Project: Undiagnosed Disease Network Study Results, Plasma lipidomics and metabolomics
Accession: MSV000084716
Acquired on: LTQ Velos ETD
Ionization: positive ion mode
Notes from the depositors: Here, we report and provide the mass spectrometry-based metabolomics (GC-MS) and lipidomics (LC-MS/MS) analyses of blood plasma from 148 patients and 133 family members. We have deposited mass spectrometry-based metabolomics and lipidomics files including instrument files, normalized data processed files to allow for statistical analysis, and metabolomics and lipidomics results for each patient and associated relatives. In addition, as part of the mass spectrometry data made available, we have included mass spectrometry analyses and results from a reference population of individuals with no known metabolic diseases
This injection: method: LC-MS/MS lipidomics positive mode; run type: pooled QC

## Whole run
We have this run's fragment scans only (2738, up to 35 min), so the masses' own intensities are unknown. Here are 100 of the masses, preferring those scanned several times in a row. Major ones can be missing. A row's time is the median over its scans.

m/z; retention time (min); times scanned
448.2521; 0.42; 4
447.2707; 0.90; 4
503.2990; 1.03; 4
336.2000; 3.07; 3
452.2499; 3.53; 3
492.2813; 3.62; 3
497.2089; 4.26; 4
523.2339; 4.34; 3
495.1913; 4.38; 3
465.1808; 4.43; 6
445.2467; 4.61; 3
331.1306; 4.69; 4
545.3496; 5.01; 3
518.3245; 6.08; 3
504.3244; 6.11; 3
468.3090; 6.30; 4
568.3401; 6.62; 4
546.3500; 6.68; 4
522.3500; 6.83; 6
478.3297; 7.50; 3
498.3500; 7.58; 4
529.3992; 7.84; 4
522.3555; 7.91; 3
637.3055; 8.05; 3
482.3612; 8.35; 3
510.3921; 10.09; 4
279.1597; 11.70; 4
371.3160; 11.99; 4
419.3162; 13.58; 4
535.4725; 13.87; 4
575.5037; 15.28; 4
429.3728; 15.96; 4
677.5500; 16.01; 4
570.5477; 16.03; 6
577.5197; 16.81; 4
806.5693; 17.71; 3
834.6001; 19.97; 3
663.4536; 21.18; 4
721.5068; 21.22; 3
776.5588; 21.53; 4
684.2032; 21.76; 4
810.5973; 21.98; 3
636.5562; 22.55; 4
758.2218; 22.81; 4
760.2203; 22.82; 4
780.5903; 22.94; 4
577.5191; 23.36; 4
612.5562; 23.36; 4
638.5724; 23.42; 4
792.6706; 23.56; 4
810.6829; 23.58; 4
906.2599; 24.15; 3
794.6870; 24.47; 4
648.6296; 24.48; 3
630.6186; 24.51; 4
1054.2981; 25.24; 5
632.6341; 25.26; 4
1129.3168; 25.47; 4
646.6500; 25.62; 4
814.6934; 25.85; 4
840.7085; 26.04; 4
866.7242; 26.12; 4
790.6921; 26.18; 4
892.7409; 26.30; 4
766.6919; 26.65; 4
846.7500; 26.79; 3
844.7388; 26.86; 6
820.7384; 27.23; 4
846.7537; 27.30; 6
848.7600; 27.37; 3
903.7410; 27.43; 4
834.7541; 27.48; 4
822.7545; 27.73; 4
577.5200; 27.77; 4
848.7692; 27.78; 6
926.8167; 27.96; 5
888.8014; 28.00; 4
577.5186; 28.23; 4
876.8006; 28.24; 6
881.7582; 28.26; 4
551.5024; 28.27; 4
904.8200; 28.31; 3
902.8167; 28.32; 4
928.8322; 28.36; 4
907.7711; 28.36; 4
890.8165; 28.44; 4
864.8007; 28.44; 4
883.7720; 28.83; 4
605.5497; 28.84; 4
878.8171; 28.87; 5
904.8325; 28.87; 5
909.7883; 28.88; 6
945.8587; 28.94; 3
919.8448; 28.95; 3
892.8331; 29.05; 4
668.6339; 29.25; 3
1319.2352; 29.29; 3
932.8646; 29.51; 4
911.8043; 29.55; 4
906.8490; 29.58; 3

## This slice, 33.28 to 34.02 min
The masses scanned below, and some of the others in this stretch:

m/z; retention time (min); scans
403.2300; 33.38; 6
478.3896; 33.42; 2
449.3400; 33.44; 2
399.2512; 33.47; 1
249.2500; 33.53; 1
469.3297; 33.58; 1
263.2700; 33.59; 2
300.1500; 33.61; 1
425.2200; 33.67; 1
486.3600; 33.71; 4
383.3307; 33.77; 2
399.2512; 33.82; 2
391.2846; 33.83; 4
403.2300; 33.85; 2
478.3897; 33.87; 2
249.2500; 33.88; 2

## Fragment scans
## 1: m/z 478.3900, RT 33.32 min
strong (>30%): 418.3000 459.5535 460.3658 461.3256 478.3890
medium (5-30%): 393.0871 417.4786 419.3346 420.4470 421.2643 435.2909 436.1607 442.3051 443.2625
Tentative composition C29H52NO4+. This scan alone may not settle the call. Much of the strong signal is not assigned to this ion.

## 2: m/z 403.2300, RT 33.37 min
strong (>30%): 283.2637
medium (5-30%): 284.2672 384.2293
Tentative formulas, best first: C24H35O3S+ 0.33. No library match.

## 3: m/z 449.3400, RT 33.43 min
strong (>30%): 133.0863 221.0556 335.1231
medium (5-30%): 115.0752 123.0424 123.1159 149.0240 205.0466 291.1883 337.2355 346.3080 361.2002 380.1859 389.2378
Tentative composition C26H45N2O4+. This scan alone may not settle the call.

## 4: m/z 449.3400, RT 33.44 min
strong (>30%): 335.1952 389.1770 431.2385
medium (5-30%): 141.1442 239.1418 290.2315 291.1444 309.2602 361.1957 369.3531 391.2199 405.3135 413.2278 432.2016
Tentative composition C26H45N2O4+. This scan alone may not settle the call.

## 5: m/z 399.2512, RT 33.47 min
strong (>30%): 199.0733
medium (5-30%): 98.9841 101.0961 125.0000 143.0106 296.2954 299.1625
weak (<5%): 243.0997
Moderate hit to Tri(butoxyethyl)phosphate, C(C)CCOCCOP(=O)(OCCOCCCC)OCCOCCCC; C18H39O7P as [M+H]+. The formula is firmer than the structure. (Organic acids and derivatives > Organic phosphoric acids and derivatives).
Peak assignments: m/z 98.9841 H4O4P+; m/z 101.0961 C6H13O+; m/z 125.0000 C2H6O4P+; m/z 143.0106 C2H8O5P+; m/z 199.0733 C6H16O5P+; m/z 243.0997 C8H20O6P+ loss of C10H20O; m/z 299.1625 C12H28O6P+ loss of C6H12O

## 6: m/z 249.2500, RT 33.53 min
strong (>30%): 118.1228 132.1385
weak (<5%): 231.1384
Formula: undetermined. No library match.

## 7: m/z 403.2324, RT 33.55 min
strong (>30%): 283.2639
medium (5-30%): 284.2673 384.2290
The ion is C20H35O8+. Confidence 0.92.

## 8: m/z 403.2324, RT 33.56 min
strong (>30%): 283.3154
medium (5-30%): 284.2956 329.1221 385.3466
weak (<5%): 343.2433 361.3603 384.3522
Tentative composition C20H35O8+. This scan alone may not settle the call. Much of the strong signal is not assigned to this ion.

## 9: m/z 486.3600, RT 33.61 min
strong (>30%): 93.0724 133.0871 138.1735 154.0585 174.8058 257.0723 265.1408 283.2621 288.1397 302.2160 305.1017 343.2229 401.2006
Tentative composition C30H48NO4+. This scan alone may not settle the call.

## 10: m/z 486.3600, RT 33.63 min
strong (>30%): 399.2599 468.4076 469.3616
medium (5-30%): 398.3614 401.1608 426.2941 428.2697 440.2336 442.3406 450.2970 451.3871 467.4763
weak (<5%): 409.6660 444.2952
Tentative composition C30H48NO4+. This scan alone may not settle the call. Much of the strong signal is not assigned to this ion.

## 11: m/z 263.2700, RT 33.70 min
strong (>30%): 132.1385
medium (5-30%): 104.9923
Tentative composition C14H35N2O2+. Confidence 0.74.
Peak assignments: m/z 132.1385 C7H18NO+ loss of C7H17NO

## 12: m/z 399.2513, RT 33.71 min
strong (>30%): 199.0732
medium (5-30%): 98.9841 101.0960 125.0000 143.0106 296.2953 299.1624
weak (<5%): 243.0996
Level 3: C18H39O7P | [M+H]+ | Tri(butoxyethyl)phosphate or isomer | CCCCOCCOP(=O)(OCCOCCCC)OCCOCCCC.
Peak assignments: m/z 98.9841 H4O4P+; m/z 101.0960 C6H13O+; m/z 125.0000 C2H6O4P+; m/z 143.0106 C2H8O5P+; m/z 199.0732 C6H16O5P+; m/z 243.0996 C8H20O6P+ loss of C10H20O; m/z 299.1624 C12H28O6P+ loss of C6H12O

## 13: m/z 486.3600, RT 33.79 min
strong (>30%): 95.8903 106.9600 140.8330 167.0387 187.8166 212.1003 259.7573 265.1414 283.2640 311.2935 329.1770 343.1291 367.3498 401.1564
Tentative composition C30H48NO4+. This scan alone may not settle the call.

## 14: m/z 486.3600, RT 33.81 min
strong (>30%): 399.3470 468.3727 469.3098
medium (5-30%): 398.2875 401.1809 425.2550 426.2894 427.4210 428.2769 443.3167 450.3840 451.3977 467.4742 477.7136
Tentative composition C30H48NO4+. This scan alone may not settle the call.

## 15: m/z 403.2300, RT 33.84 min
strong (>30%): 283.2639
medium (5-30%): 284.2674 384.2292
Tentative formulas, best first: C24H35O3S+ 0.36. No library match.

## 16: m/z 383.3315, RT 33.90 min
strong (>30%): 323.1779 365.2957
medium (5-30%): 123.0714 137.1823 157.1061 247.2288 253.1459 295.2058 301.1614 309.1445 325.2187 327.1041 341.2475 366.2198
Tentative composition C27H43O+. This scan alone may not settle the call. Much of the strong signal is not assigned to this ion.

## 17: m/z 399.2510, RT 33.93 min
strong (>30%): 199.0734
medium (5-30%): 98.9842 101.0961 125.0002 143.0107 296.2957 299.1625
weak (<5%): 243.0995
Level 3: C18H39O7P | [M+H]+ | Tri(butoxyethyl)phosphate or isomer | CCCCOCCOP(=O)(OCCOCCCC)OCCOCCCC.
Peak assignments: m/z 98.9842 H4O4P+; m/z 101.0961 C6H13O+; m/z 125.0002 C2H6O4P+; m/z 143.0107 C2H8O5P+; m/z 199.0734 C6H16O5P+; m/z 243.0995 C8H20O6P+ loss of C10H20O; m/z 299.1625 C12H28O6P+ loss of C6H12O

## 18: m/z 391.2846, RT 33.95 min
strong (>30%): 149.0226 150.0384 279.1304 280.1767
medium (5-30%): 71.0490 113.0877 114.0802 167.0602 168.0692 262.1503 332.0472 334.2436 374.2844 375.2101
Tentative composition C24H39O4+. Much of the strong signal is not assigned to this ion.

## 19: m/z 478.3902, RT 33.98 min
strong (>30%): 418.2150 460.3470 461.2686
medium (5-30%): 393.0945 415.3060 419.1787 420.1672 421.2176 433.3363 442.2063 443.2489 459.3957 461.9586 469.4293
Tentative composition C29H52NO4+. This scan alone may not settle the call. Much of the strong signal is not assigned to this ion.

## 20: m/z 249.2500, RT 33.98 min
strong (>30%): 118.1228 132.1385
Formula: undetermined. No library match.

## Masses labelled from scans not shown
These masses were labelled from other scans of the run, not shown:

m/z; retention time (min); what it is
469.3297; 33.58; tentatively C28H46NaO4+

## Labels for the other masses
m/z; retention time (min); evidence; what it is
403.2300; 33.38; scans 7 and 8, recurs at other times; C20H35O8+ (perhaps background, or a peak's tail)
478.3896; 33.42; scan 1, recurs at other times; tentatively C29H52NO4+ (the spectrum may be mixed) (perhaps background, or a peak's tail)
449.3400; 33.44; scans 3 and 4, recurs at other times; tentatively C26H45N2O4+ (perhaps background, or a peak's tail)
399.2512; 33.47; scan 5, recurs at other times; tentatively Tri(butoxyethyl)phosphate or an isomer, C18H39O7P [M+H]+, usually a lab contaminant (perhaps background, or a peak's tail)
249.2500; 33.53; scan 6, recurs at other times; unlabelled (perhaps background, or a peak's tail)
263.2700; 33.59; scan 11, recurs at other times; tentatively C14H35N2O2+ (perhaps background, or a peak's tail)
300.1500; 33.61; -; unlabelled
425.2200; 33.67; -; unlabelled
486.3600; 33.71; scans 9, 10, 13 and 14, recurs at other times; tentatively C30H48NO4+ (perhaps background, or a peak's tail)
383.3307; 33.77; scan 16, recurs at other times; tentatively C27H43O+ (the spectrum may be mixed) (perhaps background, or a peak's tail)
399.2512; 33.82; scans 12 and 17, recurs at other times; tentatively Tri(butoxyethyl)phosphate or an isomer, C18H39O7P [M+H]+, usually a lab contaminant (perhaps background, or a peak's tail)
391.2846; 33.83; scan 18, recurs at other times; tentatively C24H39O4+ (the spectrum may be mixed) (perhaps background, or a peak's tail)
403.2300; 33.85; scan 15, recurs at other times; unlabelled (perhaps background, or a peak's tail)
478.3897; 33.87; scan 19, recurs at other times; tentatively C29H52NO4+ (the spectrum may be mixed) (perhaps background, or a peak's tail)
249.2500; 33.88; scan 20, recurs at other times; unlabelled (perhaps background, or a peak's tail)